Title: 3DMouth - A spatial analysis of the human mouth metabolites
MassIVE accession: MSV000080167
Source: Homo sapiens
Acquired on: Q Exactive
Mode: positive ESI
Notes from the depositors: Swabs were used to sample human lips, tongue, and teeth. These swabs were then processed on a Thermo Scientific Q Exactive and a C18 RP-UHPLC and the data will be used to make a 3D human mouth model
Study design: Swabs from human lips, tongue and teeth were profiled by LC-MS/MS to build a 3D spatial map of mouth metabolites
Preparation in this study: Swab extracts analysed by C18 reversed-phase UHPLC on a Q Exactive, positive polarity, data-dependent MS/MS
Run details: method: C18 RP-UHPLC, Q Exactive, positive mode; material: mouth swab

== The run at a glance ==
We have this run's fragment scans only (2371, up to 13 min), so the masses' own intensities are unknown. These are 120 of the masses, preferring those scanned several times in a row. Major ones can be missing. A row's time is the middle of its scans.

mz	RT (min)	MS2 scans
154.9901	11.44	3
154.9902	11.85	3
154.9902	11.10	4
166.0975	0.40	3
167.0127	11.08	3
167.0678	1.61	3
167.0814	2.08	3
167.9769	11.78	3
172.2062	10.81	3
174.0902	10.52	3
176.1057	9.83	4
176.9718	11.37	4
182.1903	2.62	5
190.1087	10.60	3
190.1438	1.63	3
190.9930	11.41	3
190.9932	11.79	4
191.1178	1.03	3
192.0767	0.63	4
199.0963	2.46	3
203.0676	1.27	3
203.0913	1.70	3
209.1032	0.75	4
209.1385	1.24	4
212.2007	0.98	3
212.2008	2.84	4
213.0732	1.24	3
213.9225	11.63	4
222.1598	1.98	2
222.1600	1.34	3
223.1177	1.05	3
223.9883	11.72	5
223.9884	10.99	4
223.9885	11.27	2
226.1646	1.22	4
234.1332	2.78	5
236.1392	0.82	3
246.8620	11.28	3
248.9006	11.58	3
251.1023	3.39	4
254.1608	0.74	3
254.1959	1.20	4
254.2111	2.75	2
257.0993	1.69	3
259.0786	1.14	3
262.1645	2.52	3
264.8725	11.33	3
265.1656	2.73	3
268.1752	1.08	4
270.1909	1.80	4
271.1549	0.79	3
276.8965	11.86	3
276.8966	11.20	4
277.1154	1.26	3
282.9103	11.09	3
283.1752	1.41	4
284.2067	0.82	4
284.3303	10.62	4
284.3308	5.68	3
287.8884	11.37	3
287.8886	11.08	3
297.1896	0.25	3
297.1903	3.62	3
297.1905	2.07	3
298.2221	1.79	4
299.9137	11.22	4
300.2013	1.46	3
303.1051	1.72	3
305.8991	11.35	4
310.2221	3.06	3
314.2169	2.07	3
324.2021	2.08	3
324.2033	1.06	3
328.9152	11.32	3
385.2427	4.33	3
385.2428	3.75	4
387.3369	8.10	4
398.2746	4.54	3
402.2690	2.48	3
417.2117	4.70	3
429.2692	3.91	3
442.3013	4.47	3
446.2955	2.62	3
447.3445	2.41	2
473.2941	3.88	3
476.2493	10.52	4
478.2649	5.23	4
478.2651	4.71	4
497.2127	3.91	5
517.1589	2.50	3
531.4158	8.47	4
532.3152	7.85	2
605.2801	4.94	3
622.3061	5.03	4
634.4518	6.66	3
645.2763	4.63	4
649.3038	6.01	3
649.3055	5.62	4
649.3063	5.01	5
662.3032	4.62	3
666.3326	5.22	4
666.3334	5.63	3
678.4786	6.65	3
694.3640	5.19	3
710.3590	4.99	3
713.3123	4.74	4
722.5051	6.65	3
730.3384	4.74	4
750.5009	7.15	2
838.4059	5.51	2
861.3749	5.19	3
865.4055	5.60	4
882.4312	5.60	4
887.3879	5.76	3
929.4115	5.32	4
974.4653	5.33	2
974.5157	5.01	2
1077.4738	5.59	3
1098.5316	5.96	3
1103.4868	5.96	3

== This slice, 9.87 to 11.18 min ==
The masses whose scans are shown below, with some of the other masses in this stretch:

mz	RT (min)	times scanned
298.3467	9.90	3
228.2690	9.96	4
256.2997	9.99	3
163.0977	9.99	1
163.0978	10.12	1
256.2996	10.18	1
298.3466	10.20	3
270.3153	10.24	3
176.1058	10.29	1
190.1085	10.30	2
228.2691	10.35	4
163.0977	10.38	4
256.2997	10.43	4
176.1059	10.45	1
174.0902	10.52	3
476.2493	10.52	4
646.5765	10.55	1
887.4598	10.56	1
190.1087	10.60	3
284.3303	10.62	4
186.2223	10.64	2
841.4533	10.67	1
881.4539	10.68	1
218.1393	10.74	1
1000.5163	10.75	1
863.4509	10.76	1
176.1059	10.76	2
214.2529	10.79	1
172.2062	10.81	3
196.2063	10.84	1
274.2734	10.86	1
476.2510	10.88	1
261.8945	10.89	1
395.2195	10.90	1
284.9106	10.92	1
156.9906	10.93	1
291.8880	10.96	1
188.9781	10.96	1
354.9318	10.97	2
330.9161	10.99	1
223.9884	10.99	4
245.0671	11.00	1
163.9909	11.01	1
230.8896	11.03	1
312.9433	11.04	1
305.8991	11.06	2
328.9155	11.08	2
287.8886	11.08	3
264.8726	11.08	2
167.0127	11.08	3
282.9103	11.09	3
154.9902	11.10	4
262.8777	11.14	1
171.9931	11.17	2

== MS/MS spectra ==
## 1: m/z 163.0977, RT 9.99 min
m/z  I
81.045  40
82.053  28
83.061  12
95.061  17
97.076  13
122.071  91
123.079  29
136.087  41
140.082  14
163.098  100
Ion formula C8H11N4+; adduct and structure open. (p = 1.00).
Peak formulas, by exact mass: 81.045 = C4H5N2+ (loss of C4H6N2); 83.061 = C4H7N2+ (loss of C4H4N2); 95.061 = C5H7N2+ (loss of C3H4N2); 97.076 = C5H9N2+ (loss of C3H2N2); 122.071 = C6H8N3+ (loss of C2H3N); 136.087 = C7H10N3+ (loss of HCN); 163.098 = C8H11N4+ precursor

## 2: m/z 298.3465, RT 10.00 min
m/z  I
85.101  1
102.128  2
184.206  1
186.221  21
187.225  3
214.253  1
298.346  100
Ion formula C20H44N+; adduct and structure open. (p = 0.97). Likely class: Organonitrogen compounds.
Peak formulas, by exact mass: 102.128 = C6H16N+ (loss of C14H28); 186.221 = C12H28N+ (loss of C8H16); 298.346 = C20H44N+ precursor

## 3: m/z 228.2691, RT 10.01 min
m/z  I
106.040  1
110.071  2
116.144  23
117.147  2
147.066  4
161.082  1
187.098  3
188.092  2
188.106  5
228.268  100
Ion formula C15H34N+; adduct and structure open. (p = 0.96). Likely class: Organonitrogen compounds.
Peak formulas, by exact mass: 116.144 = C7H18N+ (loss of C8H16); 228.268 = C15H34N+ precursor

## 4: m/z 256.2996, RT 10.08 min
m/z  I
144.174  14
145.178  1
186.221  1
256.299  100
Ion formula C17H38N+; adduct and structure open. (p = 1.00). Likely class: Organonitrogen compounds.
Peak formulas, by exact mass: 144.174 = C9H22N+ (loss of C8H16); 186.221 = C12H28N+ (loss of C5H10); 256.299 = C17H38N+ precursor

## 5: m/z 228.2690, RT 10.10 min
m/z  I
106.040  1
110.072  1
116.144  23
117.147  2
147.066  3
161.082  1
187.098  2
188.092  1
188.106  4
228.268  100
Ion formula C15H34N+; adduct and structure open. (p = 0.96). Likely class: Organonitrogen compounds.
Peak formulas, by exact mass: 116.144 = C7H18N+ (loss of C8H16); 228.268 = C15H34N+ precursor

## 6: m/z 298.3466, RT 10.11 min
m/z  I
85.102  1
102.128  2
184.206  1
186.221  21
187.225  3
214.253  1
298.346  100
Ion formula C20H44N+; adduct and structure open. (p = 0.97). Likely class: Organonitrogen compounds.
Peak formulas, by exact mass: 102.128 = C6H16N+ (loss of C14H28); 186.221 = C12H28N+ (loss of C8H16); 298.346 = C20H44N+ precursor

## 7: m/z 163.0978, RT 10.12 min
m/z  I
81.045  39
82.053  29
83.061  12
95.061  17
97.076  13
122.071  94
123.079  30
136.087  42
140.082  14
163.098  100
Ion formula C8H11N4+; adduct and structure open. (p = 0.92).
Peak formulas, by exact mass: 81.045 = C4H5N2+ (loss of C4H6N2); 83.061 = C4H7N2+ (loss of C4H4N2); 95.061 = C5H7N2+ (loss of C3H4N2); 97.076 = C5H9N2+ (loss of C3H2N2); 122.071 = C6H8N3+ (loss of C2H3N); 136.087 = C7H10N3+ (loss of HCN); 163.098 = C8H11N4+ precursor

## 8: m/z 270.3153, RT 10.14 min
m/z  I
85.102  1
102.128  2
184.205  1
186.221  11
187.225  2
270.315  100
Ion formula C18H40N+; adduct and structure open. (p = 1.00). Likely class: Organonitrogen compounds.
Peak formulas, by exact mass: 85.102 = C6H13+ (loss of C12H27N); 102.128 = C6H16N+ (loss of C12H24); 184.205 = C12H26N+ (loss of C6H14); 186.221 = C12H28N+ (loss of C6H12); 270.315 = C18H40N+ precursor

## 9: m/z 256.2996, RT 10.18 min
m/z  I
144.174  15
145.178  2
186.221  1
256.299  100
Ion formula C17H38N+; adduct and structure open. (p = 1.00). Likely class: Organonitrogen compounds.
Peak formulas, by exact mass: 144.174 = C9H22N+ (loss of C8H16); 186.221 = C12H28N+ (loss of C5H10); 256.299 = C17H38N+ precursor

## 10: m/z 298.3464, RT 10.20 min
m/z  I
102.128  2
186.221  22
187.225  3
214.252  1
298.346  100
Ion formula C20H44N+; adduct and structure open. (p = 0.97). Likely class: Organonitrogen compounds.
Peak formulas, by exact mass: 102.128 = C6H16N+ (loss of C14H28); 186.221 = C12H28N+ (loss of C8H16); 298.346 = C20H44N+ precursor

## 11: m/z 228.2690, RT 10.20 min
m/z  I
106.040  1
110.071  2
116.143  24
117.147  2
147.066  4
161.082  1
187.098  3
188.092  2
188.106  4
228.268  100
Ion formula C15H34N+; adduct and structure open. (p = 0.96). Likely class: Organonitrogen compounds.
Peak formulas, by exact mass: 116.143 = C7H18N+ (loss of C8H16); 228.268 = C15H34N+ precursor

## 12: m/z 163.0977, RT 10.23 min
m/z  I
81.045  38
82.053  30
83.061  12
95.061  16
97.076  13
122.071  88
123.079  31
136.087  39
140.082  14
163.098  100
Ion formula C8H11N4+; adduct and structure open. (p = 1.00).
Peak formulas, by exact mass: 81.045 = C4H5N2+ (loss of C4H6N2); 83.061 = C4H7N2+ (loss of C4H4N2); 95.061 = C5H7N2+ (loss of C3H4N2); 97.076 = C5H9N2+ (loss of C3H2N2); 122.071 = C6H8N3+ (loss of C2H3N); 136.087 = C7H10N3+ (loss of HCN); 163.098 = C8H11N4+ precursor

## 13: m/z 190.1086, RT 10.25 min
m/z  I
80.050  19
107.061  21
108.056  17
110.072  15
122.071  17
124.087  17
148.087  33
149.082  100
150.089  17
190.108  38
Ion formula C9H12N5+; adduct and structure open. (p = 0.97).
Peak formulas, by exact mass: 80.050 = C5H6N+ (loss of C4H6N4); 107.061 = C6H7N2+ (loss of C3H5N3); 108.056 = C5H6N3+ (loss of C4H6N2); 110.072 = C5H8N3+ (loss of C4H4N2); 122.071 = C6H8N3+ (loss of C3H4N2); 124.087 = C6H10N3+ (loss of C3H2N2); 148.087 = C8H10N3+ (loss of CH2N2); 149.082 = C7H9N4+ (loss of C2H3N); 190.108 = C9H12N5+ precursor

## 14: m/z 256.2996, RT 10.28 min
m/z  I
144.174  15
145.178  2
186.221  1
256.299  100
Ion formula C17H38N+; adduct and structure open. (p = 1.00). Likely class: Organonitrogen compounds.
Peak formulas, by exact mass: 144.174 = C9H22N+ (loss of C8H16); 186.221 = C12H28N+ (loss of C5H10); 256.299 = C17H38N+ precursor

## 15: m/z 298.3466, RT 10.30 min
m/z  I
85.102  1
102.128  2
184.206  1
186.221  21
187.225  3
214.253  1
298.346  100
Ion formula C20H44N+; adduct and structure open. (p = 0.97). Likely class: Organonitrogen compounds.
Peak formulas, by exact mass: 102.128 = C6H16N+ (loss of C14H28); 186.221 = C12H28N+ (loss of C8H16); 298.346 = C20H44N+ precursor

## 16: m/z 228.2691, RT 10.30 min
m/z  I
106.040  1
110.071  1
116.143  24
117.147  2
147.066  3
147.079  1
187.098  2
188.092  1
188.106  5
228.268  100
Ion formula C15H34N+; adduct and structure open. (p = 0.96). Likely class: Organonitrogen compounds.
Peak formulas, by exact mass: 116.143 = C7H18N+ (loss of C8H16); 228.268 = C15H34N+ precursor

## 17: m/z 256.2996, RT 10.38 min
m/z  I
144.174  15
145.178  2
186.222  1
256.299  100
Ion formula C17H38N+; adduct and structure open. (p = 1.00). Likely class: Organonitrogen compounds.
Peak formulas, by exact mass: 144.174 = C9H22N+ (loss of C8H16); 186.222 = C12H28N+ (loss of C5H10); 256.299 = C17H38N+ precursor

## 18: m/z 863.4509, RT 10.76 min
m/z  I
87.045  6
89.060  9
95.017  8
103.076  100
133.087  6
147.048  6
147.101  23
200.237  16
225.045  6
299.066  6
By mass alone: 89.060 C4H9O2+, 87.045 C4H7O2+. No confident formula. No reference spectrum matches.

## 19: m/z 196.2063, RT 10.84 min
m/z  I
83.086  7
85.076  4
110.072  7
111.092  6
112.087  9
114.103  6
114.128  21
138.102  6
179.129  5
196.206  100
Likely N,N-Dicyclohexylmethylamine, CN(C1CCCCC1)C1CCCCC1 or a close isomer (C13H25N, [M+H]+).

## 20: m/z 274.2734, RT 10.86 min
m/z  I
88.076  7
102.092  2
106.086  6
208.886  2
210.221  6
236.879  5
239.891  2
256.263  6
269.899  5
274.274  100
Ion formula C16H36NO2+; adduct and structure open. (p = 0.95).
Peak formulas, by exact mass: 210.221 = C14H28N+; 256.263 = C16H34NO+ (loss of H2O); 274.274 = C16H36NO2+ precursor

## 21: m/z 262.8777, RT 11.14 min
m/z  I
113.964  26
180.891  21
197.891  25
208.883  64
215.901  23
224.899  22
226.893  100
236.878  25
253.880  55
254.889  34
Likely inorganic or metal-containing ion. (p = 0.80)

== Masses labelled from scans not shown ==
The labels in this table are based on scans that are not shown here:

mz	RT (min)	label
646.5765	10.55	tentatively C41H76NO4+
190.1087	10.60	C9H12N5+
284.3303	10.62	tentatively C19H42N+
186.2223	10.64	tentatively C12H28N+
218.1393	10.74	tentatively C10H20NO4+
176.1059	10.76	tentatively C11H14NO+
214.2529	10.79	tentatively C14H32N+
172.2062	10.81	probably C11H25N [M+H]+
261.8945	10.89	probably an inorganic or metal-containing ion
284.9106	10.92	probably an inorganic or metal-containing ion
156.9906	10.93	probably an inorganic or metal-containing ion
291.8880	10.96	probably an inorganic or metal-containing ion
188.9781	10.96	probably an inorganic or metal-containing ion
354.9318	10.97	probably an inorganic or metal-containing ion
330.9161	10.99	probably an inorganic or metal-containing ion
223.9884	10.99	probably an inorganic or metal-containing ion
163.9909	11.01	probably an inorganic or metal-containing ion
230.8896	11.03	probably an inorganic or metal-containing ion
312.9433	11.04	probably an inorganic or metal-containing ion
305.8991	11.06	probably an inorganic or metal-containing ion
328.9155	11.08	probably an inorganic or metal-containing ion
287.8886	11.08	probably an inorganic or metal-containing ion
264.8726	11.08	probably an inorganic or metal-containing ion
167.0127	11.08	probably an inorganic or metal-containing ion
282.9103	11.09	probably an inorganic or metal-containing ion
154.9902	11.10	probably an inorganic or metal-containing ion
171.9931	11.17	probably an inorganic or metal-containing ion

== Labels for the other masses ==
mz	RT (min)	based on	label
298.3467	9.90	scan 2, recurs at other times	C20H44N+ (perhaps background, or a peak's tail)
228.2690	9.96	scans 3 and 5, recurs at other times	C15H34N+ (perhaps background, or a peak's tail)
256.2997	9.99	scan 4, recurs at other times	C17H38N+ (perhaps background, or a peak's tail)
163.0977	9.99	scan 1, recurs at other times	C8H11N4+ (perhaps background, or a peak's tail)
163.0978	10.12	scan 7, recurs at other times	C8H11N4+ (perhaps background, or a peak's tail)
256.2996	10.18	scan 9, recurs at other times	C17H38N+ (perhaps background, or a peak's tail)
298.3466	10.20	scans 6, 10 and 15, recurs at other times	C20H44N+ (perhaps background, or a peak's tail)
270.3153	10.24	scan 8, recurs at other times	C18H40N+ (perhaps background, or a peak's tail)
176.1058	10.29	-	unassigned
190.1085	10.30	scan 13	C9H12N5+
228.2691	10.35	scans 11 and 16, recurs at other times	C15H34N+ (perhaps background, or a peak's tail)
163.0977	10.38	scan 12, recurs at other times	C8H11N4+ (perhaps background, or a peak's tail)
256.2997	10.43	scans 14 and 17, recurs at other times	C17H38N+ (perhaps background, or a peak's tail)
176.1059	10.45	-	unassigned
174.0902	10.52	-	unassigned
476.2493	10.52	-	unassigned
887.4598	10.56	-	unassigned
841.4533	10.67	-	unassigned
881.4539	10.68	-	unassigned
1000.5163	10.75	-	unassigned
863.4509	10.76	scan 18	unassigned
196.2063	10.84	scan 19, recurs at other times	likely N,N-Dicyclohexylmethylamine or an isomer, C13H25N [M+H]+, usually a lab contaminant (perhaps background, or a peak's tail)
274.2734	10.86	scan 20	C16H36NO2+
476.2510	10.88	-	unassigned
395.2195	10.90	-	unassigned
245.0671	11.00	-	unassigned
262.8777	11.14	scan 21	probably an inorganic or metal-containing ion